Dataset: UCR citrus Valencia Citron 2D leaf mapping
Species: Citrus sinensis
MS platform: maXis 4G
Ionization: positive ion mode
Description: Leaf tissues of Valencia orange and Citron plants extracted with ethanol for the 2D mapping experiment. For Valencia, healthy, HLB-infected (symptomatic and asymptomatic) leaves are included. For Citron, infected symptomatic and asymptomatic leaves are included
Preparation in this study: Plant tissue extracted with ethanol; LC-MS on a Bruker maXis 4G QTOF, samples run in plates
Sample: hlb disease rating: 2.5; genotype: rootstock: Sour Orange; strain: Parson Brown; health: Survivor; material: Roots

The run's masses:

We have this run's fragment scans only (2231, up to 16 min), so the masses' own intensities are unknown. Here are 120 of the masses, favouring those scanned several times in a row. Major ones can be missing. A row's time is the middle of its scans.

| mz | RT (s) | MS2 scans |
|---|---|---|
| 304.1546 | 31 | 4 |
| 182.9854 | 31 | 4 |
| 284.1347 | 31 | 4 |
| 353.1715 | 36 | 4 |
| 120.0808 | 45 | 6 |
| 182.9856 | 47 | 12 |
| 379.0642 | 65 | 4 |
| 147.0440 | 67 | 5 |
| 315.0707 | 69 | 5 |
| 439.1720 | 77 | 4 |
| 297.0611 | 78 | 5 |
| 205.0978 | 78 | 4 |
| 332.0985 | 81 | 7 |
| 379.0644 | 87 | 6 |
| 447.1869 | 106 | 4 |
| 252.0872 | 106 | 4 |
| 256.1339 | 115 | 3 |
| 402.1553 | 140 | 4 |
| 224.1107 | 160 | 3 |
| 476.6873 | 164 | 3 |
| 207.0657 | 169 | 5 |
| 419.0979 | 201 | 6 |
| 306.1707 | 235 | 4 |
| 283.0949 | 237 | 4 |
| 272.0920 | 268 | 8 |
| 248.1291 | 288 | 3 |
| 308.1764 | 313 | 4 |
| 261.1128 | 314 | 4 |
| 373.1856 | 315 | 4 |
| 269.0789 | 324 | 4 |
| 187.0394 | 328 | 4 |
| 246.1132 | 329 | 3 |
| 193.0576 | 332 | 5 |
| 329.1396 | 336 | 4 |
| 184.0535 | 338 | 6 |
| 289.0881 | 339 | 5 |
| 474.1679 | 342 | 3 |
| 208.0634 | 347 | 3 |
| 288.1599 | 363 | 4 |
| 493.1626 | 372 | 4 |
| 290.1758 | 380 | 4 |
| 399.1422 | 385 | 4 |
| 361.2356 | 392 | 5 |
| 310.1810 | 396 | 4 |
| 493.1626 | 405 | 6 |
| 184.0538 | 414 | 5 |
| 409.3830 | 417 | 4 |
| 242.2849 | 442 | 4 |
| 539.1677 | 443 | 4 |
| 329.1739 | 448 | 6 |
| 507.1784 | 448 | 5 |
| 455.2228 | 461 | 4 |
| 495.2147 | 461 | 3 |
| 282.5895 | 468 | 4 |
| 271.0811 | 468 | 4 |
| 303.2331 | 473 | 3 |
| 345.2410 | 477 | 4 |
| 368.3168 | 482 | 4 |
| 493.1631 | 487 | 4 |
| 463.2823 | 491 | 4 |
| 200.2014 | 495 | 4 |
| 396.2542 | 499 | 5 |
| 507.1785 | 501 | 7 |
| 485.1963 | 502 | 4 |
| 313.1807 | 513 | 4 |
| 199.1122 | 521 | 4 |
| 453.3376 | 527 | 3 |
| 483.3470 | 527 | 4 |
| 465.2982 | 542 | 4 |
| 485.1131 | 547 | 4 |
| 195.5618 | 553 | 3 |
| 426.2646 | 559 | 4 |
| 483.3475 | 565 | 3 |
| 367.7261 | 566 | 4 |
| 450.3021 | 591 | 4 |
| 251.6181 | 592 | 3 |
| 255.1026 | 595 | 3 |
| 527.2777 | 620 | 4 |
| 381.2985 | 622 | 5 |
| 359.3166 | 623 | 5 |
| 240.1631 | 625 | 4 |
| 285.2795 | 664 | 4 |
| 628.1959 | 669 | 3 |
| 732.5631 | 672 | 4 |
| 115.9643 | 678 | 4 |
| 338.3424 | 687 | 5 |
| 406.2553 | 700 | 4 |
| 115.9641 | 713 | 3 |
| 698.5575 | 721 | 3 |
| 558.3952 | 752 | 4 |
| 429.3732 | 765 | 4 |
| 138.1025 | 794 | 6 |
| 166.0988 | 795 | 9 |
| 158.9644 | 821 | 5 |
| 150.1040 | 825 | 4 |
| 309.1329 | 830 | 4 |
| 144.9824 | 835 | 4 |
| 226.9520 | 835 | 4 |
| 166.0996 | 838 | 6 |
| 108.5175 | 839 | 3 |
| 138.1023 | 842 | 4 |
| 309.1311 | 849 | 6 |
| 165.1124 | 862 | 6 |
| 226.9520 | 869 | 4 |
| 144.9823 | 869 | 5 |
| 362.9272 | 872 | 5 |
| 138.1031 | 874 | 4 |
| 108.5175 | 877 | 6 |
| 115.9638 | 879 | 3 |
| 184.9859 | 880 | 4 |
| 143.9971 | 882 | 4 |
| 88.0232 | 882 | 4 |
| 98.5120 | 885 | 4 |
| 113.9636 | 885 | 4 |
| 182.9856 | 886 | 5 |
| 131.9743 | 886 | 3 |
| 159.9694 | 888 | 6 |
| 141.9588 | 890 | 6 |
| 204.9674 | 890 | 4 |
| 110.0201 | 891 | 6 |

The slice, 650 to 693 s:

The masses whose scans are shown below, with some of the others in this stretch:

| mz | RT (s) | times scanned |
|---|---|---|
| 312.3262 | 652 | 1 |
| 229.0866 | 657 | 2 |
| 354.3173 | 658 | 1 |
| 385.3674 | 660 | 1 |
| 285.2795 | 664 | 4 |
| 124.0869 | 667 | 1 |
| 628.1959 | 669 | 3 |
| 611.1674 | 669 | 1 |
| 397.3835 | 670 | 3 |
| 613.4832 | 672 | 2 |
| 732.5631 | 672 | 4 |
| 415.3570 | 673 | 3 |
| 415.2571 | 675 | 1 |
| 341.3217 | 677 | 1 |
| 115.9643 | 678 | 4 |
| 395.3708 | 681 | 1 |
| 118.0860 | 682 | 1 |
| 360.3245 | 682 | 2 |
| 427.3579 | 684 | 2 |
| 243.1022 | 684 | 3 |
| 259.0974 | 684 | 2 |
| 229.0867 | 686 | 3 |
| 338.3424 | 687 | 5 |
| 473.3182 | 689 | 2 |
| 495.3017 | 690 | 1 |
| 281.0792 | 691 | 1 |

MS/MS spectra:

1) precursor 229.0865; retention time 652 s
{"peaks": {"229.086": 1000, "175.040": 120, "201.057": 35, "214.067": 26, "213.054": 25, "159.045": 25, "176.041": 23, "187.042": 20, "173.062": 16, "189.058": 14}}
Likely formula C14H12O3 ([M+H]+, ion C14H13O3+). Estimated probability 0.93.
Possible structures for C14H12O3 [M+H]+ (probability): Seselin, CC1(C)C=Cc2c(ccc3ccc(=O)oc23)O1 (19%); Xanthyletin, CC1(C)C=Cc2cc3ccc(=O)oc3cc2O1 (11%); other (70%)
Assigned peaks: 159.045 = C10H7O2+; 173.062 = C11H9O2+; 175.040 = C10H7O3+; 201.057 = C12H9O3+; 213.054 = C13H9O3+; 229.086 = C14H13O3+ precursor

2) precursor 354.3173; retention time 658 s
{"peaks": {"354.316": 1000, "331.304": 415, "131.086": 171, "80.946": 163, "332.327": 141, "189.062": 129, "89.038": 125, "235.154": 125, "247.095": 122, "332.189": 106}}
By mass alone: 131.086 C10H11+. Formula: undetermined. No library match.

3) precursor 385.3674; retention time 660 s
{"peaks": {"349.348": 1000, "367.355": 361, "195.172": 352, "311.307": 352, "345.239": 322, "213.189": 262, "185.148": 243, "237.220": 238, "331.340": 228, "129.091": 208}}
Best ion formula, uncertain: C24H49O3+. Some main peaks are unassigned, so the spectrum may be mixed.

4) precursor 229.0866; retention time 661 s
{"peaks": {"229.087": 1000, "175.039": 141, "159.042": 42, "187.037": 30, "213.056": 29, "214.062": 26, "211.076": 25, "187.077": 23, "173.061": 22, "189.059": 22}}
Likely formula C14H12O3 ([M+H]+, ion C14H13O3+). Estimated probability 0.93.
Possible structures for C14H12O3 [M+H]+ (probability): Seselin, CC1(C)C=Cc2c(ccc3ccc(=O)oc23)O1 (19%); Xanthyletin, CC1(C)C=Cc2cc3ccc(=O)oc3cc2O1 (11%); other (70%)
Assigned peaks: 173.061 = C11H9O2+; 175.039 = C10H7O3+; 187.077 = C12H11O2+; 211.076 = C14H11O2+; 213.056 = C13H9O3+; 229.087 = C14H13O3+ precursor

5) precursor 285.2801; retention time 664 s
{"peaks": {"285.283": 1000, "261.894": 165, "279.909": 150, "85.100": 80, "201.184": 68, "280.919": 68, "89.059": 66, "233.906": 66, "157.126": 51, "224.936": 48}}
By mass alone: 89.059 C4H9O2+, 85.100 C6H13+. Formula: undetermined. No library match.

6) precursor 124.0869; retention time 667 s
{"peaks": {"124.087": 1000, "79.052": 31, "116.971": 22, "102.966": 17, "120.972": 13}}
Best ion formula, uncertain: C6H10N3+.

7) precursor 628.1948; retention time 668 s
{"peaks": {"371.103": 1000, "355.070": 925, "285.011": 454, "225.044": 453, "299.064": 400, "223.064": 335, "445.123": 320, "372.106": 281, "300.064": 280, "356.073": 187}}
Reads as siloxane background ion. Estimated probability 0.95.

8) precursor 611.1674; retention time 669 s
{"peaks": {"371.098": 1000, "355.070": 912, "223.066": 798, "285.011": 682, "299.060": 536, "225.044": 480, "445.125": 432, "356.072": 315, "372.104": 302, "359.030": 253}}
Reads as siloxane background ion. Estimated probability 0.53.

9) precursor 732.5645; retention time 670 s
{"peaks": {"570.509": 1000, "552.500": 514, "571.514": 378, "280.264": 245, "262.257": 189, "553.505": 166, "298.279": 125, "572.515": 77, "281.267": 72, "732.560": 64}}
Likely formula C40H77NO10 ([M+H]+, ion C40H78NO10+). Estimated probability 0.97. Class: Sphingolipids.
Assigned peaks: 280.264 = C18H34NO+; 552.500 = C34H66NO4+; 570.509 = C34H68NO5+; 732.560 = C40H78NO10+ precursor

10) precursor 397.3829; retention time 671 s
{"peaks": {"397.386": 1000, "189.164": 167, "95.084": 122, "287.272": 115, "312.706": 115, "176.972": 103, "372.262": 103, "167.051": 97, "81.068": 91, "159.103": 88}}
Best ion formula, uncertain: C29H49+. This scan alone may not settle the call.

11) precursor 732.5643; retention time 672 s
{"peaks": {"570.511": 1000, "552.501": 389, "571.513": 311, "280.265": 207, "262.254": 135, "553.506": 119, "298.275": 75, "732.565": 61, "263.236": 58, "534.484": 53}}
Likely formula C40H77NO10 ([M+H]+, ion C40H78NO10+). Estimated probability 0.99. Class: Sphingolipids.
Assigned peaks: 262.254 = C18H32N+; 263.236 = C18H31O+; 280.265 = C18H34NO+; 298.275 = C18H36NO2+; 552.501 = C34H66NO4+; 570.511 = C34H68NO5+; 732.565 = C40H78NO10+ precursor

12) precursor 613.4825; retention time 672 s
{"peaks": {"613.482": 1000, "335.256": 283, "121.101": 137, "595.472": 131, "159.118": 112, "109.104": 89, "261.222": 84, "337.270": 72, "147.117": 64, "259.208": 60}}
Likely formula C39H64O5 ([M+H]+, ion C39H65O5+). Estimated probability 0.96. Class: Glycerolipids.
Assigned peaks: 121.101 = C9H13+; 147.117 = C11H15+; 159.118 = C12H15+; 259.208 = C18H27O+; 261.222 = C18H29O+; 335.256 = C21H35O3+; 595.472 = C39H63O4+; 613.482 = C39H65O5+ precursor

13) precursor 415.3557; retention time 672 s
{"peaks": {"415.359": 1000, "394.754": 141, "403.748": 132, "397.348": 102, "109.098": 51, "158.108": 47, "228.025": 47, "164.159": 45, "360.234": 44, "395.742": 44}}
Best ion formula, uncertain: C28H47O2+. This scan alone may not settle the call.

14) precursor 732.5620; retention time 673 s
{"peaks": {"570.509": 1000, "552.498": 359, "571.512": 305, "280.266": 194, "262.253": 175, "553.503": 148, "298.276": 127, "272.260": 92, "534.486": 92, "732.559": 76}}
Likely formula C40H77NO10 ([M+H]+, ion C40H78NO10+). Estimated probability 0.97. Class: Sphingolipids.
Assigned peaks: 262.253 = C18H32N+; 272.260 = C16H34NO2+; 280.266 = C18H34NO+; 298.276 = C18H36NO2+; 534.486 = C34H64NO3+; 552.498 = C34H66NO4+; 570.509 = C34H68NO5+; 732.559 = C40H78NO10+ precursor

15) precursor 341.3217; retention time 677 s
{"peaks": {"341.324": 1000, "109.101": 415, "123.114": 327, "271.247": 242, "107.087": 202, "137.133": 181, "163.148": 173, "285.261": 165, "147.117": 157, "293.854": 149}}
Losses from the precursor: C4H8 to 285.261. By mass alone: 137.133 C10H17+, 107.087 C8H11+. Formula: undetermined. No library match.

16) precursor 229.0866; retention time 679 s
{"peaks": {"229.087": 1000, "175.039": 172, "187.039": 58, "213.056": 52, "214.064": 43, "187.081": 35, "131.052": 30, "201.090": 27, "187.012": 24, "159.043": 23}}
Likely formula C14H12O3 ([M+H]+, ion C14H13O3+). Estimated probability 0.92.
Possible structures for C14H12O3 [M+H]+ (probability): Seselin, CC1(C)C=Cc2c(ccc3ccc(=O)oc23)O1 (18%); Xanthyletin, CC1(C)C=Cc2cc3ccc(=O)oc3cc2O1 (11%); other (71%)
Assigned peaks: 175.039 = C10H7O3+; 187.039 = C11H7O3+; 201.090 = C13H13O2+; 213.056 = C13H9O3+; 229.087 = C14H13O3+ precursor

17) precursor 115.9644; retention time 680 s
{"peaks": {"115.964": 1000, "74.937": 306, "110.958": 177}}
Reads as inorganic or metal-containing ion. Estimated probability 0.80.

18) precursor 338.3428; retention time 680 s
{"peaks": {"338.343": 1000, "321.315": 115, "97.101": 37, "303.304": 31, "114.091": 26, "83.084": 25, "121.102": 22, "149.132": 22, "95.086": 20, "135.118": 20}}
C22H43NO, seen as [M+H]+: FA 22:1 amide. (fatty acid amide).
Assigned peaks: 83.084 = C6H11+; 95.086 = C7H11+; 97.101 = C7H13+; 114.091 = C6H12NO+; 121.102 = C9H13+; 135.118 = C10H15+; 149.132 = C11H17+; 303.304 = C22H39+; 321.315 = C22H41O+; 338.343 = C22H44NO+ precursor

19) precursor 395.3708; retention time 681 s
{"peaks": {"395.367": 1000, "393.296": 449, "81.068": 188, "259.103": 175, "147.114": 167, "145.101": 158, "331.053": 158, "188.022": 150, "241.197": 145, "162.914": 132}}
Best ion formula, uncertain: C29H47+. This scan alone may not settle the call. Some main peaks are unassigned, so the spectrum may be mixed.

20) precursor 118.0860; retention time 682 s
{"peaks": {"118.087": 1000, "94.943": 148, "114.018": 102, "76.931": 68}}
The ion is C5H12NO2+. This scan alone may not settle the call.

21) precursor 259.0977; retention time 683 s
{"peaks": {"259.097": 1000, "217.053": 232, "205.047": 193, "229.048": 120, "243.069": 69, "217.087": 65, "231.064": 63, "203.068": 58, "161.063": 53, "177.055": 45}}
Likely formula C15H14O4 ([M+H]+, ion C15H15O4+).

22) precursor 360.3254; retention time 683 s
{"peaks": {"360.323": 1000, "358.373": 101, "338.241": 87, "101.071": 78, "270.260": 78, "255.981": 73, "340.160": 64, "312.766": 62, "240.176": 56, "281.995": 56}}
Best ion formula, uncertain: C22H43NNaO+. Another ion of the same compound would help confirm this.

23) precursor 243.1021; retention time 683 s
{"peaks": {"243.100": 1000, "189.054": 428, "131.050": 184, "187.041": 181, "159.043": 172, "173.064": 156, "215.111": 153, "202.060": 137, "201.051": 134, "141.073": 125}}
Losses from the precursor: C4H8 to 187.041. Formula candidates: C15H15O3+, score 0.10. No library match.

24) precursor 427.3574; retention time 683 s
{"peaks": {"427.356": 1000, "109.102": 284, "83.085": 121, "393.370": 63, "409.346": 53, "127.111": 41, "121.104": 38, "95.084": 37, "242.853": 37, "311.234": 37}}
Best ion formula, uncertain: C29H47O2+. Estimated probability 0.69.
Possible structures for C29H46O2 [M+H]+ (probability): 7-Oxostigmasterol, CCC(C=CC(C)C1CCC2C3C(=O)C=C4CC(O)CCC4(C)C3CCC12C)C(C)C (20%); CC(CC=CC(C)(C)O)C1CCC2C3C=CC45OCC3(CCC12C)C4CCCC5(C)C (5%); other (75%)
Assigned peaks: 83.085 = C6H11+; 109.102 = C8H13+; 127.111 = C8H15O+; 409.346 = C29H45O+; 427.356 = C29H47O2+ precursor

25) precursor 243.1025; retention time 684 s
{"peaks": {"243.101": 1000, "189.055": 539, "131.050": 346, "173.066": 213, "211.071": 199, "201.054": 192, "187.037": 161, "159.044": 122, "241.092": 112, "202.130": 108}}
The ion is C15H15O3+.

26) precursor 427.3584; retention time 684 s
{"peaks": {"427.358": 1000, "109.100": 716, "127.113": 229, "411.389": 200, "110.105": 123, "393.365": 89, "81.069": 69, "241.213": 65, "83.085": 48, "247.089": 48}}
The ion is C29H47O2+. This scan alone may not settle the call. Estimated probability 0.97.
Assigned peaks: 83.085 = C6H11+; 109.100 = C8H13+; 127.113 = C8H15O+; 427.358 = C29H47O2+ precursor

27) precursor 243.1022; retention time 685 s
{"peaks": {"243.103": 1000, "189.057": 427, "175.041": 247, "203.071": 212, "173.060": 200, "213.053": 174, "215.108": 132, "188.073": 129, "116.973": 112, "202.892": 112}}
Best ion formula, uncertain: C15H15O3+.

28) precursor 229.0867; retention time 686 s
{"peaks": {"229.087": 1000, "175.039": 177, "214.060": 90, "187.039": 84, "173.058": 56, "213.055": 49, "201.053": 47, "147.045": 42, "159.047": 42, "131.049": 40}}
Likely formula C14H12O3 ([M+H]+, ion C14H13O3+). Estimated probability 0.80. Class: Coumarins and derivatives. This scan alone may not settle the call.
Possible structures for C14H12O3 [M+H]+ (probability): Seselin, CC1(C)C=Cc2c(ccc3ccc(=O)oc23)O1 (8%); angenomalin, C=C(C)C1Cc2c(ccc3ccc(=O)oc23)O1 (7%); other (85%)
Assigned peaks: 131.049 = C9H7O+; 147.045 = C9H7O2+; 175.039 = C10H7O3+; 187.039 = C11H7O3+; 213.055 = C13H9O3+; 229.087 = C14H13O3+ precursor

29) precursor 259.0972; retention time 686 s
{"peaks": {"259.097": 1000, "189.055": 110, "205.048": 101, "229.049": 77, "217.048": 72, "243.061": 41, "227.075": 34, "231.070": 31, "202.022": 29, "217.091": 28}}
The ion is C15H15O4+. This scan alone may not settle the call.

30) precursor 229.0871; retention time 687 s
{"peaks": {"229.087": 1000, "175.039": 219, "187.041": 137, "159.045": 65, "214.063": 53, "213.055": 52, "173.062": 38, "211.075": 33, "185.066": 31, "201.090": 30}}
The ion is C14H13O3+. Estimated probability 1.00.
Assigned peaks: 159.045 = C10H7O2+; 173.062 = C11H9O2+; 175.039 = C10H7O3+; 187.041 = C11H7O3+; 201.090 = C13H13O2+; 211.075 = C14H11O2+; 213.055 = C13H9O3+; 229.087 = C14H13O3+ precursor

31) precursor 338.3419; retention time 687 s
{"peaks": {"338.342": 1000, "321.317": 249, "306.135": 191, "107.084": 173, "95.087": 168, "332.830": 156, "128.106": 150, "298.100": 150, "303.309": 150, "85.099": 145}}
Best ion formula, uncertain: C22H44NO+.

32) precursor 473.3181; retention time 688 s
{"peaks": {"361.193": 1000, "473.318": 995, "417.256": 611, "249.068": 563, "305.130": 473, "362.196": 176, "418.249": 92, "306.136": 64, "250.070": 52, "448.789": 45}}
Likely formula C29H45O3P ([M+H]+, ion C29H46O3P+). Estimated probability 0.91. Class: Benzene and substituted derivatives.
Possible structures for C29H45O3P [M+H]+ (probability): CC(C)(C)c1ccc(OP(C)(=O)Oc2ccc(C(C)(C)C)cc2C(C)(C)C)c(C(C)(C)C)c1 (25%); bis(2,4-ditert-butylphenyl) methyl phosphite, COP(Oc1ccc(C(C)(C)C)cc1C(C)(C)C)Oc1ccc(C(C)(C)C)cc1C(C)(C)C (14%); Cc1cc(C(C)(C)C)c(OP(O)Oc2ccc(C(C)(C)C)cc2C(C)(C)C)c(C(C)(C)C)c1 (11%); other (50%)
Assigned peaks: 249.068 = C13H14O3P+; 305.130 = C17H22O3P+; 361.193 = C21H30O3P+; 417.256 = C25H38O3P+; 473.318 = C29H46O3P+ precursor

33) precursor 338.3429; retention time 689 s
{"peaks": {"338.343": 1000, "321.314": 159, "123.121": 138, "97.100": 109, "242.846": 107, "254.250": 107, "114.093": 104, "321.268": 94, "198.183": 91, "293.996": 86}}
A weak lead: FA 22:1 amide, C22H43NO, [M+H]+.

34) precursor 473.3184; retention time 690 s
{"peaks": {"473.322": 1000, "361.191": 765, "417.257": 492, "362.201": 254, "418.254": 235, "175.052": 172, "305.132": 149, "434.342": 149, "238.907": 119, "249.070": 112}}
The ion is C29H46O3P+. This scan alone may not settle the call.

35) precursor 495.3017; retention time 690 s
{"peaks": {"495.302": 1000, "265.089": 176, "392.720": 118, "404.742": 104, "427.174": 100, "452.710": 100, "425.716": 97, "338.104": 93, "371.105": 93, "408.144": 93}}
Elutes with scan 32, and the two masses fit one molecule, C29H45O3P, as [M+H]+ there and [M+Na]+ here. So this ion is probably C29H45NaO3P+.

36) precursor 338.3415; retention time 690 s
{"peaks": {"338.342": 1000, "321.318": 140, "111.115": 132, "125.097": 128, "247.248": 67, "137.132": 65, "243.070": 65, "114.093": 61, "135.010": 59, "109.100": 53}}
Likely formula C22H43NO ([M+H]+, ion C22H44NO+).

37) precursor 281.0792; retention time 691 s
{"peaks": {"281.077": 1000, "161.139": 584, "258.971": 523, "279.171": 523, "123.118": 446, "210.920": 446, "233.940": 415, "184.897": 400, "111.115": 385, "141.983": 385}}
Best ion formula, uncertain: C15H14NaO4+. Another ion of the same compound would help confirm this. Some main peaks are unassigned, so the spectrum may be mixed.

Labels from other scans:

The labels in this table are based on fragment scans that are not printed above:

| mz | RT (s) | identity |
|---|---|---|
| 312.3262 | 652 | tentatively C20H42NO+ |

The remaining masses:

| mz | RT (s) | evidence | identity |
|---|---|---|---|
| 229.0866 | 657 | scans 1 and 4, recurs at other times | probably C14H12O3 [M+H]+ (perhaps background, or a peak's tail) |
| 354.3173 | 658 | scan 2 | no label |
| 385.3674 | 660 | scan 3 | tentatively C24H49O3+ (the spectrum may be mixed) |
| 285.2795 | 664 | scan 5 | no label |
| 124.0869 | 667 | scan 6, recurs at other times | tentatively C6H10N3+ (perhaps background, or a peak's tail) |
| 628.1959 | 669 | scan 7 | probably a siloxane background ion |
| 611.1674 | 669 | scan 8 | probably a siloxane background ion |
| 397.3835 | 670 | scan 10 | tentatively C29H49+ |
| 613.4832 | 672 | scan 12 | probably C39H64O5 [M+H]+ |
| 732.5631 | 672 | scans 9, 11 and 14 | probably C40H77NO10 [M+H]+ |
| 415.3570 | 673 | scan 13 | tentatively C28H47O2+ |
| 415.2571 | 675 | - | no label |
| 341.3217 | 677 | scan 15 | no label |
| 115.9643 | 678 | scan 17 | probably an inorganic or metal-containing ion |
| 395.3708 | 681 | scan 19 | tentatively C29H47+ (the spectrum may be mixed) |
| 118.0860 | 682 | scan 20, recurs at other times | probably C5H12NO2+ (perhaps background, or a peak's tail) |
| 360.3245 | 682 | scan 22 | tentatively C22H43NNaO+ |
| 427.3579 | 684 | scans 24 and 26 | tentatively C29H47O2+ |
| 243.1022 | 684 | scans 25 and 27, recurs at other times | probably C15H15O3+ (perhaps background, or a peak's tail) |
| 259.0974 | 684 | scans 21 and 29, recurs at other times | probably C15H14O4 [M+H]+ (perhaps background, or a peak's tail) |
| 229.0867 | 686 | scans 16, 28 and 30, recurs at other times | probably C14H12O3 [M+H]+ (perhaps background, or a peak's tail) |
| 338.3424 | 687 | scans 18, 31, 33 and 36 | putatively FA 22:1 amide, C22H43NO [M+H]+, usually a lab contaminant |
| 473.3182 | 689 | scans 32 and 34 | probably C29H45O3P [M+H]+ |
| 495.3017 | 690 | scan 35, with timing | probably [M+Na]+ of the molecule that gives 473.3182 (C29H45O3P) |
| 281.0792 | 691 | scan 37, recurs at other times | tentatively C15H14NaO4+ (the spectrum may be mixed) (perhaps background, or a peak's tail) |

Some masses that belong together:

- At 689 s, 2 masses probably come from one molecule, C29H45O3P: 473.3182 [M+H]+ and 495.3017 [M+Na]+.